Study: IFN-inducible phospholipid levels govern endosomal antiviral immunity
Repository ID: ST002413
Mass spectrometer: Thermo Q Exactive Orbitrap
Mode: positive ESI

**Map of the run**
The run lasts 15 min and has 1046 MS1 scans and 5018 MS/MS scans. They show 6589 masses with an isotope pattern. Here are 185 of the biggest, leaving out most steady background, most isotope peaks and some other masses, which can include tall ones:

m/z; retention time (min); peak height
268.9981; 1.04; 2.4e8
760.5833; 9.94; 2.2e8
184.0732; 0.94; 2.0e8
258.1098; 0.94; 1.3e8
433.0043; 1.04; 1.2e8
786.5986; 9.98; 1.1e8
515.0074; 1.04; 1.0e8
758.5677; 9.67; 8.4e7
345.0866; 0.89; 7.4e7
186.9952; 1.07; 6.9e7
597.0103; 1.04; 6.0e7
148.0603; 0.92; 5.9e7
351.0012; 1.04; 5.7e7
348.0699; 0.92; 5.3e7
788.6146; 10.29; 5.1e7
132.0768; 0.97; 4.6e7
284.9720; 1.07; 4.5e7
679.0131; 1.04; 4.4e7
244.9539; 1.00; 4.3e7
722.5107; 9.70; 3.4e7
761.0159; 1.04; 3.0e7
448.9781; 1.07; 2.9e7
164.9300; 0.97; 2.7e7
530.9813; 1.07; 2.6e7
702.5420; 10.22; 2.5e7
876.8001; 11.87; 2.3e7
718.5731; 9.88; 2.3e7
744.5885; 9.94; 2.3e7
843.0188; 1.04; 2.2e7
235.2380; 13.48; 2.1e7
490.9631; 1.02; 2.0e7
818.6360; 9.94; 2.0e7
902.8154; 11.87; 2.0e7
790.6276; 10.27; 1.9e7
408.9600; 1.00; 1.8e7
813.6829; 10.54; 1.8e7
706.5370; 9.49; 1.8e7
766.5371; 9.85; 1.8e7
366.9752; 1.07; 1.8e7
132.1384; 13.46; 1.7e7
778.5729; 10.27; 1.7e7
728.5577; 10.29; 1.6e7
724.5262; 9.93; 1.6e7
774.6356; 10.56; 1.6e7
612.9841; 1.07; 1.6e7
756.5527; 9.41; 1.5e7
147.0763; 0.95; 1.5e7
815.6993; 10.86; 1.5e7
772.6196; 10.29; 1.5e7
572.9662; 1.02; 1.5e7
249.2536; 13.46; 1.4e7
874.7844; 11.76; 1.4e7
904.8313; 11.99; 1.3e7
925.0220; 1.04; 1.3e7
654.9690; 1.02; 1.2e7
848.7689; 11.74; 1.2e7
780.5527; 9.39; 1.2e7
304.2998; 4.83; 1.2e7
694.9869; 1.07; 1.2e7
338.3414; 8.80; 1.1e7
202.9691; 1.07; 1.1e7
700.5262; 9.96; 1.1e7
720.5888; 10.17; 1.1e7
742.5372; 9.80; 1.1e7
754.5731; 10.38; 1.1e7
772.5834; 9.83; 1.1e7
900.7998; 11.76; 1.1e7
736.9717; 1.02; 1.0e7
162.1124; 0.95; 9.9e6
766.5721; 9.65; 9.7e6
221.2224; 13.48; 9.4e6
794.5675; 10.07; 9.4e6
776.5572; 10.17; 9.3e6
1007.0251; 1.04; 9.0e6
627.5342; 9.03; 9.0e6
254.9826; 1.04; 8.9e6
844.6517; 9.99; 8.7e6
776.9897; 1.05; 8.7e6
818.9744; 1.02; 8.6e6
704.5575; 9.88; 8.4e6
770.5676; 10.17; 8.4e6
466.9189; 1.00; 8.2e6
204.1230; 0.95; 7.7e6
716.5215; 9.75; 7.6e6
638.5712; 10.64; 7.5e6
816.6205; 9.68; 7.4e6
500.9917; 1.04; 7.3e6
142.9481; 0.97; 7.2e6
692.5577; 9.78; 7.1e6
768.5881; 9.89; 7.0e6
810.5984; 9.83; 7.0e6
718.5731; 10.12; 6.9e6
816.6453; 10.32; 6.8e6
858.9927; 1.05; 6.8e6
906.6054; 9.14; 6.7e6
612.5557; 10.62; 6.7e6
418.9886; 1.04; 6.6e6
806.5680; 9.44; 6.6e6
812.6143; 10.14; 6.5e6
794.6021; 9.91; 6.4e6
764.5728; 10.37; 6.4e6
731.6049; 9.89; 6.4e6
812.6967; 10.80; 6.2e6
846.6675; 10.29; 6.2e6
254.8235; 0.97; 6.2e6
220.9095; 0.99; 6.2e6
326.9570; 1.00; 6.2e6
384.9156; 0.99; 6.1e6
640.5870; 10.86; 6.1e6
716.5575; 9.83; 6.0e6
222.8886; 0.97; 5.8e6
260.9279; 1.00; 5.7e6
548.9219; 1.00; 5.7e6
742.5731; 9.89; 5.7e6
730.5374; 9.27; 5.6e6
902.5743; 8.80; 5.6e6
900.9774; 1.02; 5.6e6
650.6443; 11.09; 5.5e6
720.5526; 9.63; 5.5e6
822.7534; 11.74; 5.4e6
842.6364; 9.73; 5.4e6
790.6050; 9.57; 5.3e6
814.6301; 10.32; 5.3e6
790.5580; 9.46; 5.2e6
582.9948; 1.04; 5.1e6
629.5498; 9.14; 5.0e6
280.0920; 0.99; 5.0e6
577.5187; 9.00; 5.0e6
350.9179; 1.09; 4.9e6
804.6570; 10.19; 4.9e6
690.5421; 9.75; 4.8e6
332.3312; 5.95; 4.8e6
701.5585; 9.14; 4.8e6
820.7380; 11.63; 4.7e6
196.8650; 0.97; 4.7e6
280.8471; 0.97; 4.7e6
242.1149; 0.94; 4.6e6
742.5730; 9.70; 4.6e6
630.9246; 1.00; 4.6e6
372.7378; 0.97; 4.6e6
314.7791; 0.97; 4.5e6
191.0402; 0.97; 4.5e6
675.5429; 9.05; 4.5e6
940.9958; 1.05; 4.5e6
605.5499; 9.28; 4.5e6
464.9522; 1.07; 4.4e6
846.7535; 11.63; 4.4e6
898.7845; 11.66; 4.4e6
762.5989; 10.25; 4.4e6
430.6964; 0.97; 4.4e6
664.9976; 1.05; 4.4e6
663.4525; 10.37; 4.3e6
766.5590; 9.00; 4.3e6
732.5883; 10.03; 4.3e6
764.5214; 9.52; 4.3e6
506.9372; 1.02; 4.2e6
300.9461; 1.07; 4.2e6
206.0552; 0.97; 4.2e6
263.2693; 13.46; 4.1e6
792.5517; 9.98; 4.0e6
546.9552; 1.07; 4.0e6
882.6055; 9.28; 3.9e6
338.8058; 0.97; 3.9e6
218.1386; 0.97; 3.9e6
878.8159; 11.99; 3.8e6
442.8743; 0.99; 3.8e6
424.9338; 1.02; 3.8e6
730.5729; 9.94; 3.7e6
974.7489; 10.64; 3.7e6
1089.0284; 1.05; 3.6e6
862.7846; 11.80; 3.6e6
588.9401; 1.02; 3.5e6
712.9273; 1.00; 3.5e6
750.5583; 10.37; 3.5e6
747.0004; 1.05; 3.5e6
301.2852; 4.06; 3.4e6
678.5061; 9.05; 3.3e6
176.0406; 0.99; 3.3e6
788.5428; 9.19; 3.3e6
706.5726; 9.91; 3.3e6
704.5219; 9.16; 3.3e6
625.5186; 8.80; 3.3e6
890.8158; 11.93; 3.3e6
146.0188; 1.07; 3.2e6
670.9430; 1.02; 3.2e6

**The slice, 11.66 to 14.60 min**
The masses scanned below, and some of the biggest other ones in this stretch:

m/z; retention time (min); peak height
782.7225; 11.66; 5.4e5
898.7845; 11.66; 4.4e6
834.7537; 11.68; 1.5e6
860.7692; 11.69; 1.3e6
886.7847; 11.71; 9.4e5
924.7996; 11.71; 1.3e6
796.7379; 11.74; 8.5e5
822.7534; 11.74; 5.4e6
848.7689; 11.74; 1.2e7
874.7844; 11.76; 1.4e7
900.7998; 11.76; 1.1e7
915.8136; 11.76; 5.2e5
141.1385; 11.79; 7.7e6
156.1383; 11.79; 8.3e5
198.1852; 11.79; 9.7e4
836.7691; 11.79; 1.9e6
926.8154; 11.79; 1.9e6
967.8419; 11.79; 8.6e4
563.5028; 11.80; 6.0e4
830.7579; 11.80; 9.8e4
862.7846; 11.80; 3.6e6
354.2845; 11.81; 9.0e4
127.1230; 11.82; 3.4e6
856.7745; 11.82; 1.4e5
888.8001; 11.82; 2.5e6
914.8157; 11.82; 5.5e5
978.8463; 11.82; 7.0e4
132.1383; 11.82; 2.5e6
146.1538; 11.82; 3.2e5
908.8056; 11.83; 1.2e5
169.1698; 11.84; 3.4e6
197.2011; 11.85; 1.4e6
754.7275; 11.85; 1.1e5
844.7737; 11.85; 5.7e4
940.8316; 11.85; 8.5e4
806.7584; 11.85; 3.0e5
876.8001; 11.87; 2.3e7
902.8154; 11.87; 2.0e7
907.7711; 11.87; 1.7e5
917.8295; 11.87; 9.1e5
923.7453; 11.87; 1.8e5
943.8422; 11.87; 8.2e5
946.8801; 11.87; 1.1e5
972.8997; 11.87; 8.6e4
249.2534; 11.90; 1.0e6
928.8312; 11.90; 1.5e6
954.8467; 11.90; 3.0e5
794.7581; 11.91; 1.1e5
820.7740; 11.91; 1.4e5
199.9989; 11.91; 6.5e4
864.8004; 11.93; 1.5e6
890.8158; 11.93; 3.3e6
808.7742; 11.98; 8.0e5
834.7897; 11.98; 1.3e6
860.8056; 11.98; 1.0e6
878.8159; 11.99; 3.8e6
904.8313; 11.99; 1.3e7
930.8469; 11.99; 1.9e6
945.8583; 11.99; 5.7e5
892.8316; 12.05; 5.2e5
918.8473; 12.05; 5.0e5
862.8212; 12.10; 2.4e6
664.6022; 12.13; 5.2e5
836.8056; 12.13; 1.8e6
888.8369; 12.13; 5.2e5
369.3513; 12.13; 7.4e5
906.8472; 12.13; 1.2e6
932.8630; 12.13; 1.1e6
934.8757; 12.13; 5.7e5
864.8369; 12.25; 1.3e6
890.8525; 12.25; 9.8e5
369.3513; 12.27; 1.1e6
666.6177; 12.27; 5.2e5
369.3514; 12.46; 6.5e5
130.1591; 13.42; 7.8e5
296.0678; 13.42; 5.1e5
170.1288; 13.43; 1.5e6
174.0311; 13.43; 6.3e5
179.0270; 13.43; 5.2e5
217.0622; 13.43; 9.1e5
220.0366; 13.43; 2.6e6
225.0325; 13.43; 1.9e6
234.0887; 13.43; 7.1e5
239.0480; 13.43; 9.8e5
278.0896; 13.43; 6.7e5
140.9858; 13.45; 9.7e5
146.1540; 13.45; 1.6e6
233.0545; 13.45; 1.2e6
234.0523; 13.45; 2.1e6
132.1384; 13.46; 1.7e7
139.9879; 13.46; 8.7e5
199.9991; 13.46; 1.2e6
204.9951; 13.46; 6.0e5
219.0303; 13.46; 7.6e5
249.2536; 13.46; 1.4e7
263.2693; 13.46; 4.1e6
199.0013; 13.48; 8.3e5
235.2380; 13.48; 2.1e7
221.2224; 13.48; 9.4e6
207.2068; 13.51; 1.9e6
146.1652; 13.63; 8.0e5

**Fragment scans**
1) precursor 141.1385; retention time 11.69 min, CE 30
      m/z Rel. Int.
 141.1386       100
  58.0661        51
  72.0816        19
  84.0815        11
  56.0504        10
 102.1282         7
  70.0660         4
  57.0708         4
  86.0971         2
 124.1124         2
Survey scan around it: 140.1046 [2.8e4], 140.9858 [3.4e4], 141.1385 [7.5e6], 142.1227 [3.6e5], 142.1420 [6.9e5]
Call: Ion C8H17N2+, likely [M+H]+ of C8H16N2; structure open. (p = 0.72).
Fragment ions: 141.1386 C8H17N2+ (precursor); 102.1282 C6H16N+ (C2HN lost); 86.0971 C5H12N+ (C3H5N lost); 84.0815 C5H10N+ (C3H7N lost); 72.0816 C4H10N+ (C4H7N lost); 70.0660 C4H8N+ (C4H9N lost); 58.0661 C3H8N+ (C5H9N lost); 57.0708 C4H9+ (C4H8N2 lost); 56.0504 C3H6N+ (C5H11N lost)

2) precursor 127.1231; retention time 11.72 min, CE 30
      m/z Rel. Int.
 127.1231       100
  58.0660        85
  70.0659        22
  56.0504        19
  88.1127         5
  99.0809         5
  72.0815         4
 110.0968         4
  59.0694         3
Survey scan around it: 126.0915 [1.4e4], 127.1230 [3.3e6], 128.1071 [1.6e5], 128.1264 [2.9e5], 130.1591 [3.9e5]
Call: Composition C7H15N2+; not identified further. (p = 0.97).
Fragment ions: 127.1231 C7H15N2+ (precursor); 110.0968 C7H12N+ (NH3 lost); 88.1127 C5H14N+ (C2HN lost); 72.0815 C4H10N+ (C3H5N lost); 70.0659 C4H8N+ (C3H7N lost); 58.0660 C3H8N+ (C4H7N lost); 56.0504 C3H6N+ (C4H9N lost)

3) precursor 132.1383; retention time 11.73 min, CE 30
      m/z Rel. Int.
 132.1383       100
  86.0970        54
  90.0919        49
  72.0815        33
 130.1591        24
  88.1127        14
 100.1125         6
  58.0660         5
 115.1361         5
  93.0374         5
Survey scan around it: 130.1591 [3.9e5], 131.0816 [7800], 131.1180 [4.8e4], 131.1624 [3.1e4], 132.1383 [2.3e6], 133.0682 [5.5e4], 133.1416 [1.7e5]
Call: Composition C7H18NO+; not identified further. (p = 0.99). Class: Organonitrogen compounds.
Fragment ions: 132.1383 C7H18NO+ (precursor); 100.1125 C6H14N+ (CH4O lost); 90.0919 C4H12NO+ (C3H6 lost); 88.1127 C5H14N+ (C2H4O lost); 86.0970 C5H12N+ (C2H6O lost); 72.0815 C4H10N+ (C3H8O lost); 58.0660 C3H8N+ (C4H10O lost)

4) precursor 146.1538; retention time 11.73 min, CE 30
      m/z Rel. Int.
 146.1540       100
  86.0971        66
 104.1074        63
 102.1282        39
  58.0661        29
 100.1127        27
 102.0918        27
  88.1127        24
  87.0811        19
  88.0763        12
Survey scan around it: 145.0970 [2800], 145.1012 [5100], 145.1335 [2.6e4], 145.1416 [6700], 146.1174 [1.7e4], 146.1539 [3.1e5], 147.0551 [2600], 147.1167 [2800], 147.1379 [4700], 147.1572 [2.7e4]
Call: Composition C8H20NO+; not identified further. (p = 0.93). Class: Organonitrogen compounds.
Fragment ions: 146.1540 C8H20NO+ (precursor); 104.1074 C5H14NO+ (C3H6 lost); 102.1282 C6H16N+ (C2H4O lost); 102.0918 C5H12NO+ (C3H8 lost); 100.1127 C6H14N+ (C2H6O lost); 88.1127 C5H14N+ (C3H6O lost); 88.0763 C4H10NO+ (C4H10 lost); 87.0811 C5H11O+ (C3H9N lost); 86.0971 C5H12N+ (C3H8O lost); 58.0661 C3H8N+ (C5H12O lost)

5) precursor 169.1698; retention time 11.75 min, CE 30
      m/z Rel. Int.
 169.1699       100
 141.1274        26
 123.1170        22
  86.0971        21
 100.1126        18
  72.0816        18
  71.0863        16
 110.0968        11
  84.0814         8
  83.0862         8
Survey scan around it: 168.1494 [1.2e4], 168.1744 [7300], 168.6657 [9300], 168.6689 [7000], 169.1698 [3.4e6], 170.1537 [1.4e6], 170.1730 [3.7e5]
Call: Ion formula probably C10H21N2+. (p = 0.56).
Fragment ions: 169.1699 C10H21N2+ (precursor); 123.1170 C9H15+ (CH6N2 lost); 110.0968 C7H12N+ (C3H9N lost); 100.1126 C6H14N+ (C4H7N lost); 86.0971 C5H12N+ (C5H9N lost); 84.0814 C5H10N+ (C5H11N lost); 83.0862 C6H11+ (C4H10N2 lost); 72.0816 C4H10N+ (C6H11N lost); 71.0863 C5H11+ (C5H10N2 lost)

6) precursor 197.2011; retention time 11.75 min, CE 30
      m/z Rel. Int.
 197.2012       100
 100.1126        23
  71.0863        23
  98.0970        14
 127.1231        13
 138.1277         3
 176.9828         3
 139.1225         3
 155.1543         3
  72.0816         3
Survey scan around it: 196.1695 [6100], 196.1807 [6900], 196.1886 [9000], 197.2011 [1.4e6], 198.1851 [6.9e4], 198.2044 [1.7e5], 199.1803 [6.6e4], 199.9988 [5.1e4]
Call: Ion C12H25N2+, likely [M+H]+ of C12H24N2; structure open. (p = 0.80).
Fragment ions: 197.2012 C12H25N2+ (precursor); 155.1543 C9H19N2+ (C3H6 lost); 139.1225 C8H15N2+ (C4H10 lost); 138.1277 C9H16N+ (C3H9N lost); 127.1231 C7H15N2+ (C5H10 lost); 100.1126 C6H14N+ (C6H11N lost); 98.0970 C6H12N+ (C6H13N lost); 72.0816 C4H10N+; 71.0863 C5H11+

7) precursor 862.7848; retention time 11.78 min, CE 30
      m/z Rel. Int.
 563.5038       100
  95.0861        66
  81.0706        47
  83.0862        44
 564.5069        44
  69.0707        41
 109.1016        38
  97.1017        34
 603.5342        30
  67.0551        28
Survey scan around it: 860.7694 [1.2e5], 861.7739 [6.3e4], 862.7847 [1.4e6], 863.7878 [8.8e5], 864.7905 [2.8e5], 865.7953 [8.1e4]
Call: triacylglycerol; TG 51:2; C54H100O6; [M+NH4]+.
Fragment ions: 563.5038 C36H67O4+; 109.1016 C8H13+; 97.1017 C7H13+; 95.0861 C7H11+; 83.0862 C6H11+; 81.0706 C6H9+; 69.0707 C5H9+; 67.0551 C5H7+

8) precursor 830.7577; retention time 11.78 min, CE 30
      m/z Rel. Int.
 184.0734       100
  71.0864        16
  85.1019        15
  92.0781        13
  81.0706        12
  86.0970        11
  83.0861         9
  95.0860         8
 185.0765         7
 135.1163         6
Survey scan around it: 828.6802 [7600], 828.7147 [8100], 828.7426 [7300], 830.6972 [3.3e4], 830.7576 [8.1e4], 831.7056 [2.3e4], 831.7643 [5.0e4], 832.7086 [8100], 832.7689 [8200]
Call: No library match. Formula: undetermined. Fragments with one fitting formula: 95.0860 C7H11+, 86.0970 C5H12N+, 85.1019 C6H13+, 83.0861 C6H11+, 81.0706 C6H9+, 71.0864 C5H11+.

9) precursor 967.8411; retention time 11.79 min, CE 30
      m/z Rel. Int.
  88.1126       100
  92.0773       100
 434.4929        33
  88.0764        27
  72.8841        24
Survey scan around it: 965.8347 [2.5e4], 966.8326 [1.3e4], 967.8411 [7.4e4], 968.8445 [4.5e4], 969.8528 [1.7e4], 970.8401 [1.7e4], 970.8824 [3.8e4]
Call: Ion formula probably C61H111N2O6+. This ion alone may not settle the call. Some main peaks are unassigned, so the spectrum may be mixed.

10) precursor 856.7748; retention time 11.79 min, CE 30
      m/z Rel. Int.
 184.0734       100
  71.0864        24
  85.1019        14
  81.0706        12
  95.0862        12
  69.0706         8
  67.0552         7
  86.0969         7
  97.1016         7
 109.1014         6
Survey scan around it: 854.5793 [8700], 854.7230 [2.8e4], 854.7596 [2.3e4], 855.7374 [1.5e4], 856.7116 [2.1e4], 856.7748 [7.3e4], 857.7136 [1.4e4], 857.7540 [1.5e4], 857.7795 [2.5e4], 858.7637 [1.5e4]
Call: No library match. Formula: undetermined. Fragments with one fitting formula: 109.1014 C8H13+, 97.1016 C7H13+, 95.0862 C7H11+, 86.0969 C5H12N+, 85.1019 C6H13+, 81.0706 C6H9+, 71.0864 C5H11+, 69.0706 C5H9+, 67.0552 C5H7+.

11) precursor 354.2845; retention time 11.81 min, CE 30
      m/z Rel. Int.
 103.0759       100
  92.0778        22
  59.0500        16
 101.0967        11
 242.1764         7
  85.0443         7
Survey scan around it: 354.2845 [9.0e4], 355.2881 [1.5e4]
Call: Ion C17H40NO6+, likely [M+NH4]+ of C17H36O6; structure open. (p = 0.88). Class: Organooxygen compounds. A better scan would help confirm this.
Fragment ions: 103.0759 C5H11O2+; 101.0967 C6H13O+; 59.0500 C3H7O+
Chance of each structure for C17H36O6 [M+NH4]+: CCCCOCCOCCOCOCCOCCOCCCC 0.38; not listed 0.62

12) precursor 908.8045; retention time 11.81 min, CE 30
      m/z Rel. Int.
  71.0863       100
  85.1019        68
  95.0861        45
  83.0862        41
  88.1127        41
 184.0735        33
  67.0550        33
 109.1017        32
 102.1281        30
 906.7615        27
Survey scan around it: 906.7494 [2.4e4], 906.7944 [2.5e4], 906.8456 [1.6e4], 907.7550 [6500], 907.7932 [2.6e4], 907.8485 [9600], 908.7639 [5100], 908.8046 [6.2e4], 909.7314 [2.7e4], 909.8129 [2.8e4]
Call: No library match. Formula: undetermined. Fragments with one fitting formula: 109.1017 C8H13+, 102.1281 C6H16N+, 95.0861 C7H11+, 88.1127 C5H14N+, 85.1019 C6H13+, 83.0862 C6H11+, 71.0863 C5H11+, 67.0550 C5H7+.

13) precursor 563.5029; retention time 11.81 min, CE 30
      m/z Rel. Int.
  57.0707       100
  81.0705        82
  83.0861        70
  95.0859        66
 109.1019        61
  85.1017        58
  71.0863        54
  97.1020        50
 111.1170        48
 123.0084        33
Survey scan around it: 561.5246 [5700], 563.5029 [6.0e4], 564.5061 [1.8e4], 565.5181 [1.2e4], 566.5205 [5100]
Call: Elutes with scan 7, whose fragments include this mass, so it may be a piece broken off in the ion source. From this scan alone: Ion formula probably C36H67O4+. (p = 0.75).
Fragment ions: 111.1170 C8H15+; 109.1019 C8H13+; 97.1020 C7H13+; 95.0859 C7H11+; 85.1017 C6H13+; 83.0861 C6H11+; 81.0705 C6H9+; 71.0863 C5H11+; 57.0707 C4H9+

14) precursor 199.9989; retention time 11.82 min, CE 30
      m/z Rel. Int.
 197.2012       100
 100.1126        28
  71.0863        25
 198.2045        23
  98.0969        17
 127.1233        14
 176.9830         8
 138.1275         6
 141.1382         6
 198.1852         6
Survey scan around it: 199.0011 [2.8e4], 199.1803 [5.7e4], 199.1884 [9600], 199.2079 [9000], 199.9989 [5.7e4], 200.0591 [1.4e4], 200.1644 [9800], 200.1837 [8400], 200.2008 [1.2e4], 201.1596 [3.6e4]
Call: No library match. Formula: undetermined. The spectrum may be mixed.

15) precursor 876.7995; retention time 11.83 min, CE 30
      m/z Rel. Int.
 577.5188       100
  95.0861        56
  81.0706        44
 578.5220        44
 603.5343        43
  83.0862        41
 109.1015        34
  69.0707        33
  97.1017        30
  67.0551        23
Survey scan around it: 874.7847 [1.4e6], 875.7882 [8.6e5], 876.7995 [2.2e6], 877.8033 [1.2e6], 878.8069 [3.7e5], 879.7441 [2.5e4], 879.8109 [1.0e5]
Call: triacylglycerol; TG 52:2; C55H102O6; [M+NH4]+. Sum composition; the individual chains are not resolved.
Fragment ions: 603.5343 C39H71O4+; 577.5188 C37H69O4+; 109.1015 C8H13+; 97.1017 C7H13+; 95.0861 C7H11+; 83.0862 C6H11+; 81.0706 C6H9+; 69.0707 C5H9+; 67.0551 C5H7+

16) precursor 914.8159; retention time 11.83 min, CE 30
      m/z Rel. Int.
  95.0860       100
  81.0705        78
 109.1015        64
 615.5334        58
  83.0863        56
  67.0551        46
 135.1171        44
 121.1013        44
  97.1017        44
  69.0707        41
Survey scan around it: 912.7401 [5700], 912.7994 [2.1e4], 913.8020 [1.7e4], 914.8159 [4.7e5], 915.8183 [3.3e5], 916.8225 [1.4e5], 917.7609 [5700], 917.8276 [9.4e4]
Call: [M+NH4]+ of TG 55:4, C58H104O6 (rule-based lipid annotation). Sum composition; the individual chains are not resolved.
Fragment ions: 135.1171 C10H15+; 121.1013 C9H13+; 109.1015 C8H13+; 97.1017 C7H13+; 95.0860 C7H11+; 83.0863 C6H11+; 81.0705 C6H9+; 69.0707 C5H9+; 67.0551 C5H7+

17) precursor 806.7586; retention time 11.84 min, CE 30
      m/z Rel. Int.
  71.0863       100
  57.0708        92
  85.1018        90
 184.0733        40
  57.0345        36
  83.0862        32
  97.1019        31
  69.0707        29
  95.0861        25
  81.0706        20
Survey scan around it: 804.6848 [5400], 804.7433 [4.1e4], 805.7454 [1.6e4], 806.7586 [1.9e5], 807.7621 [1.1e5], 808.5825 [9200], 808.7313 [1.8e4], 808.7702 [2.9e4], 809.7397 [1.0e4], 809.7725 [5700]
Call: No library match. Formula: undetermined. Fragments with one fitting formula: 97.1019 C7H13+, 95.0861 C7H11+, 85.1018 C6H13+, 83.0862 C6H11+, 81.0706 C6H9+, 71.0863 C5H11+, 69.0707 C5H9+, 57.0708 C4H9+.

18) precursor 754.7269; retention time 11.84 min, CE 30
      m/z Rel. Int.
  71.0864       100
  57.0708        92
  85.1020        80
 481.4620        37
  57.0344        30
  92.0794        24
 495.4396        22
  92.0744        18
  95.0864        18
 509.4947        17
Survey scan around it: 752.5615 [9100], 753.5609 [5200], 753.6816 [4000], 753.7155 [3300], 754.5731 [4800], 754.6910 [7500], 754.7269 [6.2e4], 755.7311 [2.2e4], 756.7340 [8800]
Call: Ion C47H96NO5+, likely [M+NH4]+ of C47H92O5; structure open. (p = 0.95). Class: Glycerolipids.
Fragment ions: 509.4947 C33H65O3+; 481.4620 C31H61O3+; 95.0864 C7H11+; 85.1020 C6H13+; 71.0864 C5H11+; 57.0708 C4H9+; 57.0344 C3H5O+

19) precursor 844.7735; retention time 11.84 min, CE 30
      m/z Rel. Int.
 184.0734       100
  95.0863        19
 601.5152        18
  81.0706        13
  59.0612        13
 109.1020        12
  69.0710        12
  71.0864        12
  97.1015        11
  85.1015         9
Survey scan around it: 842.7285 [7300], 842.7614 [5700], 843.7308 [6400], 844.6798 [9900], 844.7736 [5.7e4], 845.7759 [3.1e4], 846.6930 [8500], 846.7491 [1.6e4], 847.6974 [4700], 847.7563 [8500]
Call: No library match. Formula: undetermined. Fragments with one fitting formula: 109.1020 C8H13+, 97.1015 C7H13+, 95.0863 C7H11+, 85.1015 C6H13+, 81.0706 C6H9+, 71.0864 C5H11+, 59.0612 C2H7N2+.

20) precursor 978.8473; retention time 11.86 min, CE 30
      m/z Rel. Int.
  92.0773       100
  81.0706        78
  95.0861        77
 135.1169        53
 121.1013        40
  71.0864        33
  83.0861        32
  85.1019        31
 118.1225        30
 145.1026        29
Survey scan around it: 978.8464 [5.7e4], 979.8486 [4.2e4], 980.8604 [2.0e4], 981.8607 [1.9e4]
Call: Ion formula probably C63H112NO6+. (p = 0.81).
Fragment ions: 145.1026 C11H13+; 135.1169 C10H15+; 121.1013 C9H13+; 95.0861 C7H11+; 85.1019 C6H13+; 83.0861 C6H11+; 81.0706 C6H9+; 71.0864 C5H11+

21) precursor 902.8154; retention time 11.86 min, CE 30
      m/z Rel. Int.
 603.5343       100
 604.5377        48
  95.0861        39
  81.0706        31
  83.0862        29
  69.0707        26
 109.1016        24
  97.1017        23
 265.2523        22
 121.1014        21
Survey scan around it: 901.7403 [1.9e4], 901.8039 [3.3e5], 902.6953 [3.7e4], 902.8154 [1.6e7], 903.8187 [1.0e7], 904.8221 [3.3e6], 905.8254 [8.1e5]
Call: triacylglycerol; TG 54:3; C57H104O6; [M+NH4]+. Only the total of carbons and double bonds is known.
Fragment ions: 603.5343 C39H71O4+; 121.1014 C9H13+; 109.1016 C8H13+; 97.1017 C7H13+; 95.0861 C7H11+; 83.0862 C6H11+; 81.0706 C6H9+; 69.0707 C5H9+

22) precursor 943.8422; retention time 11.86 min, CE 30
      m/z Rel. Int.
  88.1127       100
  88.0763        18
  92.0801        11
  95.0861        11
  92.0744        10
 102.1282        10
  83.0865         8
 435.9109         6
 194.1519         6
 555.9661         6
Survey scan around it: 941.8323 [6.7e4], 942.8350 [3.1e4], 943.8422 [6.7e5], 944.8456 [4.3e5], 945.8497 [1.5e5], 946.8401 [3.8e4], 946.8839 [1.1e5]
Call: Composition C59H111N2O6+; not identified further. This ion alone may not settle the call. (p = 0.97).
Fragment ions: 102.1282 C6H16N+; 95.0861 C7H11+; 88.1127 C5H14N+; 88.0763 C4H10NO+; 83.0865 C6H11+

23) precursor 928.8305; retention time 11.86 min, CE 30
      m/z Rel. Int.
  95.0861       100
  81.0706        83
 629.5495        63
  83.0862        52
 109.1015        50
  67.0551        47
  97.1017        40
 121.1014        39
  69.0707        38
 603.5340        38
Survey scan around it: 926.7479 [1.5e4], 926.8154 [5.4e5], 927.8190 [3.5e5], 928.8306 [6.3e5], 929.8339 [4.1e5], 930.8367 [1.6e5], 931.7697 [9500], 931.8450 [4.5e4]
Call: triacylglycerol; TG 56:4; C59H106O6; [M+NH4]+. Only the total of carbons and double bonds is known.
Fragment ions: 121.1014 C9H13+; 109.1015 C8H13+; 97.1017 C7H13+; 95.0861 C7H11+; 83.0862 C6H11+; 81.0706 C6H9+; 69.0707 C5H9+; 67.0551 C5H7+

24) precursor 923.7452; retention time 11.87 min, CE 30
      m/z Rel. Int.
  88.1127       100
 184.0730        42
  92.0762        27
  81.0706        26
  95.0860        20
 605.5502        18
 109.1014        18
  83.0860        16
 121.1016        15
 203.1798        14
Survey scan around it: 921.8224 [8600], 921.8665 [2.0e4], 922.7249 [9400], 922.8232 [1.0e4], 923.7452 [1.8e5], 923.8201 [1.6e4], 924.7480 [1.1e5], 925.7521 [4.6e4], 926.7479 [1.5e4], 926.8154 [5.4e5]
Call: Appears at about the same time as scan 21, and the two masses fit one molecule, C57H104O6, as [M+NH4]+ there and [M+K]+ here. Going by this scan only: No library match. Formula: undetermined. Fragments with one fitting formula: 121.1016 C9H13+, 109.1014 C8H13+, 95.0860 C7H11+, 88.1127 C5H14N+, 83.0860 C6H11+, 81.0706 C6H9+.

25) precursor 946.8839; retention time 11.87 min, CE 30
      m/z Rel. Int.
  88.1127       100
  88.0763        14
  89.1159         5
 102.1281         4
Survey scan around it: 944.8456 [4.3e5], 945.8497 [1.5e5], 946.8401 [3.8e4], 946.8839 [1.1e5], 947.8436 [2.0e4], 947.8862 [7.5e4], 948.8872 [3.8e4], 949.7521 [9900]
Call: Composition C60H116NO6+; not identified further. (p = 0.92) Class: Glycerolipids.

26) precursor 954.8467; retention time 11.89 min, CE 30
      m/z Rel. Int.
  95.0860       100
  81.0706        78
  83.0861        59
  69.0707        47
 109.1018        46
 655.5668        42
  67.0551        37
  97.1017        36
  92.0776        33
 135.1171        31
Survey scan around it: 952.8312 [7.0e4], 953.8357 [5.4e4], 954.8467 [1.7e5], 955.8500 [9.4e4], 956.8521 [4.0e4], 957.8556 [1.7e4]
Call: [M+NH4]+ of TG 58:5, C61H108O6 (rule-based lipid annotation). Sum composition; the individual chains are not resolved.
Fragment ions: 655.5668 C43H75O4+; 135.1171 C10H15+; 109.1018 C8H13+; 97.1017 C7H13+; 95.0860 C7H11+; 83.0861 C6H11+; 81.0706 C6H9+; 69.0707 C5H9+; 67.0551 C5H7+

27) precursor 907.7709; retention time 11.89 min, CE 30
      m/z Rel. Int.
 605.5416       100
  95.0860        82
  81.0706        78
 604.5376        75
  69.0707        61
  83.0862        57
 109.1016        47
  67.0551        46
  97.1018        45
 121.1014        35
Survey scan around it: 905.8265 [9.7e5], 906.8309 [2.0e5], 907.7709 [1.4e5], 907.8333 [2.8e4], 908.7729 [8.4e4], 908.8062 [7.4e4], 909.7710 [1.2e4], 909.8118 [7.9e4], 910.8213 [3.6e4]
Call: Appears at about the same time as scan 21, and together they fit one molecule, C57H104O6, as [M+NH4]+ there and [M+Na]+ here. Going by this scan only: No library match. Formula: undetermined. Fragments with one fitting formula: 121.1014 C9H13+, 109.1016 C8H13+, 97.1018 C7H13+, 95.0860 C7H11+, 83.0862 C6H11+, 81.0706 C6H9+, 69.0707 C5H9+, 67.0551 C5H7+.

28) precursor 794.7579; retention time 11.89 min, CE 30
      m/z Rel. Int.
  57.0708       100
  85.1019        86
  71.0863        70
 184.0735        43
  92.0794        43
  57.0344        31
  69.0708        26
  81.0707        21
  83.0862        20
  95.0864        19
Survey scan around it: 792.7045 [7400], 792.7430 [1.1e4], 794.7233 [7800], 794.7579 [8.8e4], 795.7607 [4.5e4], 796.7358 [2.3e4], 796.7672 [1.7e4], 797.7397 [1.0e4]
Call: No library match. Formula: undetermined. Fragments with one fitting formula: 95.0864 C7H11+, 85.1019 C6H13+, 83.0862 C6H11+, 81.0707 C6H9+, 71.0863 C5H11+, 69.0708 C5H9+, 57.0708 C4H9+, 57.0344 C3H5O+.

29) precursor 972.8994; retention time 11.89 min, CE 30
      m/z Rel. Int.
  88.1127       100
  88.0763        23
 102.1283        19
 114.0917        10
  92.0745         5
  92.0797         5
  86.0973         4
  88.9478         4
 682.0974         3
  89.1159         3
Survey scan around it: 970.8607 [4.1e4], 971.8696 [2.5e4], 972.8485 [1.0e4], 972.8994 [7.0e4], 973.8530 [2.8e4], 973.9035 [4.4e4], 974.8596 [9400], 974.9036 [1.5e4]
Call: Ion formula probably C62H118NO6+. (p = 0.59)

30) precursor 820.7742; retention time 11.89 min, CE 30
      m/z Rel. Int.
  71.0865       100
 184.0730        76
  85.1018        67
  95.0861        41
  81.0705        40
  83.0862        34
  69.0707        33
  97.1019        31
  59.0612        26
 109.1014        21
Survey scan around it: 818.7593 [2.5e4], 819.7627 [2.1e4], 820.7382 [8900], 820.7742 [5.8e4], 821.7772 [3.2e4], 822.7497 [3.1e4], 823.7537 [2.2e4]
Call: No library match. Formula: undetermined. Fragments with one fitting formula: 109.1014 C8H13+, 97.1019 C7H13+, 95.0861 C7H11+, 85.1018 C6H13+, 83.0862 C6H11+, 81.0705 C6H9+, 71.0865 C5H11+, 69.0707 C5H9+, 59.0612 C2H7N2+.

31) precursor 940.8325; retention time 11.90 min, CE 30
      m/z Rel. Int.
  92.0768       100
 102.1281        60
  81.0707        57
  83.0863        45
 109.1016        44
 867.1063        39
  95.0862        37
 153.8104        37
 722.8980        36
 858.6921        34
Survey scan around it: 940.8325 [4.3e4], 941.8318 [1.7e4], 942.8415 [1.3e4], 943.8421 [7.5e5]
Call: Ion formula probably C60H110NO6+.

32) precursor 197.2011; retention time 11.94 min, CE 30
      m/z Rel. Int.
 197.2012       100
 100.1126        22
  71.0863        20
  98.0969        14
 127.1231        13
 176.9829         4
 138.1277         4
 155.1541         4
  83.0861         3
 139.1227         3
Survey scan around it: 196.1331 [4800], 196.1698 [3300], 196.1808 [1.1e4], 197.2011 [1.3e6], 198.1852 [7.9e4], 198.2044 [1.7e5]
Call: Ion C12H25N2+, likely [M+H]+ of C12H24N2; structure open. (p = 0.80).
Fragment ions: 197.2012 C12H25N2+ (precursor); 155.1541 C9H19N2+ (C3H6 lost); 139.1227 C8H15N2+ (C4H10 lost); 138.1277 C9H16N+ (C3H9N lost); 127.1231 C7H15N2+ (C5H10 lost); 100.1126 C6H14N+ (C6H11N lost); 98.0969 C6H12N+ (C6H13N lost); 83.0861 C6H11+; 71.0863 C5H11+

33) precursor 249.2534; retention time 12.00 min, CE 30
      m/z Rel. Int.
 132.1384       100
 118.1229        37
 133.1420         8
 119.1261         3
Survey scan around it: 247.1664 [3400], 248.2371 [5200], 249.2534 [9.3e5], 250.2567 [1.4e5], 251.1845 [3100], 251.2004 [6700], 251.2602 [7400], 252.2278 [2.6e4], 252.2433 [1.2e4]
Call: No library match. Formula: undetermined. Fragments with one fitting formula: 132.1384 C7H18NO+, 118.1229 C6H16NO+.

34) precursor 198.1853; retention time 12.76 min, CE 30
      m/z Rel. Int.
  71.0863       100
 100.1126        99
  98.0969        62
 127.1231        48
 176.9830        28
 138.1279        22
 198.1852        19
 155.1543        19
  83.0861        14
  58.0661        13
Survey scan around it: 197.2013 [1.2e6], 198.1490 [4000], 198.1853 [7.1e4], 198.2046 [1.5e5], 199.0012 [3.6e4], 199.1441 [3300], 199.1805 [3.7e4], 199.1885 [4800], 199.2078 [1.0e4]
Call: Ion C12H24NO+, likely [M+H]+ of C12H23NO; structure open. (p = 0.93).
Fragment ions: 198.1852 C12H24NO+ (precursor); 138.1279 C9H16N+ (C3H8O lost); 100.1126 C6H14N+ (C6H10O lost); 98.0969 C6H12N+; 83.0861 C6H11+; 71.0863 C5H11+; 58.0661 C3H8N+

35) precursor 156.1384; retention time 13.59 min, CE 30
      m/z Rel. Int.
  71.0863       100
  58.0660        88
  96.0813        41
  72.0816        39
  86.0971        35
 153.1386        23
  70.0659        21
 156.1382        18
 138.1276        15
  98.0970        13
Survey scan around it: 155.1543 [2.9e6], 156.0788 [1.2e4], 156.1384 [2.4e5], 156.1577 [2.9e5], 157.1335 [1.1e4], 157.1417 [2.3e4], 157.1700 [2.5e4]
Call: Ion C9H18NO+, likely [M+H]+ of C9H17NO; structure open. (p = 0.93).
Fragment ions: 156.1382 C9H18NO+ (precursor); 138.1276 C9H16N+ (H2O lost); 98.0970 C6H12N+ (C3H6O lost); 96.0813 C6H10N+ (C3H8O lost); 86.0971 C5H12N+ (C4H6O lost); 72.0816 C4H10N+ (C5H8O lost); 71.0863 C5H11+ (C4H7NO lost); 70.0659 C4H8N+ (C5H10O lost); 58.0660 C3H8N+ (C6H10O lost)

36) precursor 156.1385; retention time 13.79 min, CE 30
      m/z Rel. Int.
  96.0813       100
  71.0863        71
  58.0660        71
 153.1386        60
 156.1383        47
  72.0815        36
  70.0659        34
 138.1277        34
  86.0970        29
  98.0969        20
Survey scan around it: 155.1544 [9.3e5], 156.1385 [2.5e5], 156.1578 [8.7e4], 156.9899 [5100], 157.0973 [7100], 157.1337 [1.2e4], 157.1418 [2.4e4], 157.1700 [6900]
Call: Composition C9H18NO+; not identified further. (p = 0.96).
Fragment ions: 156.1383 C9H18NO+ (precursor); 138.1277 C9H16N+ (H2O lost); 98.0969 C6H12N+ (C3H6O lost); 96.0813 C6H10N+ (C3H8O lost); 86.0970 C5H12N+ (C4H6O lost); 72.0815 C4H10N+ (C5H8O lost); 71.0863 C5H11+ (C4H7NO lost); 70.0659 C4H8N+ (C5H10O lost); 58.0660 C3H8N+ (C6H10O lost)

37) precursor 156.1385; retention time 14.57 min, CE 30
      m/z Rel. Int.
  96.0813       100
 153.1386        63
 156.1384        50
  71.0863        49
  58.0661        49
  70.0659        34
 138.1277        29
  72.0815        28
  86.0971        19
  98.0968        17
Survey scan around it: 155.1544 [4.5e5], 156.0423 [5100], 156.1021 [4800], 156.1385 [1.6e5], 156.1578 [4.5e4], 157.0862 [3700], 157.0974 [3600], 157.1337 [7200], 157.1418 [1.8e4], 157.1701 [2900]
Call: Ion C9H18NO+, likely [M+H]+ of C9H17NO; structure open. (p = 0.94).
Fragment ions: 156.1384 C9H18NO+ (precursor); 138.1277 C9H16N+ (H2O lost); 98.0968 C6H12N+ (C3H6O lost); 96.0813 C6H10N+ (C3H8O lost); 86.0971 C5H12N+ (C4H6O lost); 72.0815 C4H10N+ (C5H8O lost); 71.0863 C5H11+ (C4H7NO lost); 70.0659 C4H8N+ (C5H10O lost); 58.0661 C3H8N+ (C6H10O lost)

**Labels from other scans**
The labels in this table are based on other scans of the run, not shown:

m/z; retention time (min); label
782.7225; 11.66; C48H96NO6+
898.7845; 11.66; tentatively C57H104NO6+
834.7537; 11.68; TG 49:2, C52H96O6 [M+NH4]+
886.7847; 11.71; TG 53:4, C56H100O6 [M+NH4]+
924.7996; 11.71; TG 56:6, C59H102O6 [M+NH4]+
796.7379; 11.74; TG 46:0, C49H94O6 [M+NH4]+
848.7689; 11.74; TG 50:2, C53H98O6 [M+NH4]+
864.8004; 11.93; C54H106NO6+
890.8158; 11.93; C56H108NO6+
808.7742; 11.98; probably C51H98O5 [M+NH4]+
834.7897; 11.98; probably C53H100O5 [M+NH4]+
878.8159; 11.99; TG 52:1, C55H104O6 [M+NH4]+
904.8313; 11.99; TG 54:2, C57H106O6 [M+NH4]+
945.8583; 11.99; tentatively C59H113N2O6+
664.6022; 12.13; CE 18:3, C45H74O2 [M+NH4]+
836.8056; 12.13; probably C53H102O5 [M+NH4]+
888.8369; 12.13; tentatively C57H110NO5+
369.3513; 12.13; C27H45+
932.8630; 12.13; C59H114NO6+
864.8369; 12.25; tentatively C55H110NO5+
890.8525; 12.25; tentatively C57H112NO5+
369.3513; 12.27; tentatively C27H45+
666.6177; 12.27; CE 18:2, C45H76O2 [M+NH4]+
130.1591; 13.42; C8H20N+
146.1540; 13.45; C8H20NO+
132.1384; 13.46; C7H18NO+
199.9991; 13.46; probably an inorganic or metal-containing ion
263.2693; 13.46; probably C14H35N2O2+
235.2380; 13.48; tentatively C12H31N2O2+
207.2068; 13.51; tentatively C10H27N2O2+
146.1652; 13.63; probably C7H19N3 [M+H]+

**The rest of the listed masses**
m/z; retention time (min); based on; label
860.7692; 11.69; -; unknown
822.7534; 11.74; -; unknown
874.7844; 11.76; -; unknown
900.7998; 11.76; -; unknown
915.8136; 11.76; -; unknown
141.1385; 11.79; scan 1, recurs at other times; probably C8H16N2 [M+H]+ (perhaps background, or a peak's tail)
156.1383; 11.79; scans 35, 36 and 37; probably C9H17NO [M+H]+
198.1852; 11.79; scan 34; probably C12H23NO [M+H]+
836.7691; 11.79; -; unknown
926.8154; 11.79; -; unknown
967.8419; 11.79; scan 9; tentatively C61H111N2O6+ (the spectrum may be mixed)
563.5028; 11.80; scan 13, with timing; C36H67O4+, probably an in-source fragment of the molecule that gives 862.7846 (TG 51:2)
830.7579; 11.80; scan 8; unknown
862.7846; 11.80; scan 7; TG 51:2, C54H100O6 [M+NH4]+
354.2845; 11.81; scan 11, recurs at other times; probably C17H36O6 [M+NH4]+ (perhaps background, or a peak's tail)
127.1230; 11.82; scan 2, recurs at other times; C7H15N2+ (perhaps background, or a peak's tail)
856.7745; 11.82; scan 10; unknown
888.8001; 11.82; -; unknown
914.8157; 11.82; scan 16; TG 55:4, C58H104O6 [M+NH4]+
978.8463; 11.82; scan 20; tentatively C63H112NO6+
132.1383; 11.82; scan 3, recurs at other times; C7H18NO+ (perhaps background, or a peak's tail)
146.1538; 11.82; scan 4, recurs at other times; C8H20NO+ (perhaps background, or a peak's tail)
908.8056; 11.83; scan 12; unknown
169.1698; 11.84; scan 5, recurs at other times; tentatively C10H21N2+ (perhaps background, or a peak's tail)
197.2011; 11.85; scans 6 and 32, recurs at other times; probably C12H24N2 [M+H]+ (perhaps background, or a peak's tail)
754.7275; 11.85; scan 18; probably C47H92O5 [M+NH4]+
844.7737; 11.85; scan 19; unknown
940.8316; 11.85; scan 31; tentatively C60H110NO6+
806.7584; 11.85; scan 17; unknown
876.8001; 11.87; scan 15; TG 52:2, C55H102O6 [M+NH4]+
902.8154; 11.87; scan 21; TG 54:3, C57H104O6 [M+NH4]+
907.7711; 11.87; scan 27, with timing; probably [M+Na]+ of the molecule that gives 902.8154 (TG 54:3)
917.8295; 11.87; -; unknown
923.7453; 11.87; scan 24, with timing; probably [M+K]+ of the molecule that gives 902.8154 (TG 54:3)
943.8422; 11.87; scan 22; probably C59H111N2O6+
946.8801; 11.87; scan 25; C60H116NO6+
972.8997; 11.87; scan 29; tentatively C62H118NO6+
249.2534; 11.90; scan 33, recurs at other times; unknown (perhaps background, or a peak's tail)
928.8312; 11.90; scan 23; TG 56:4, C59H106O6 [M+NH4]+
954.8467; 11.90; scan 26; TG 58:5, C61H108O6 [M+NH4]+
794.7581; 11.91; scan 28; unknown
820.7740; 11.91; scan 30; unknown
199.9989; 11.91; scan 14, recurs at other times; unknown (perhaps background, or a peak's tail)
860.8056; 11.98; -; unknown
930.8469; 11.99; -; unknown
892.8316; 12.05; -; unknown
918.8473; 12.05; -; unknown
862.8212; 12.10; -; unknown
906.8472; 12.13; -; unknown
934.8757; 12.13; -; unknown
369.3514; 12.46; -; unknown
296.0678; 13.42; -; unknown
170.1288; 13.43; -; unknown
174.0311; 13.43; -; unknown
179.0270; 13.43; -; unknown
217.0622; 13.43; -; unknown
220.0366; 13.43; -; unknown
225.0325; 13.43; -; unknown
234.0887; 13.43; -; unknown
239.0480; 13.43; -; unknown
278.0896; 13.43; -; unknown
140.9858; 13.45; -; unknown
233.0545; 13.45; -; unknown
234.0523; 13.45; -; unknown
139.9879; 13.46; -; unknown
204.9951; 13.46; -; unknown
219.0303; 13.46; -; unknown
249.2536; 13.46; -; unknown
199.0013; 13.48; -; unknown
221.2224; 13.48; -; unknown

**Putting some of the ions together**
- At 11.80 min, 2 masses probably come from one molecule, TG 51:2 (C54H100O6): 862.7846 [M+NH4]+ and 563.5028 fragment.
- At 11.87 min, 3 masses probably come from one molecule, TG 54:3 (C57H104O6): 902.8154 [M+NH4]+, 907.7711 [M+Na]+ and 923.7453 [M+K]+.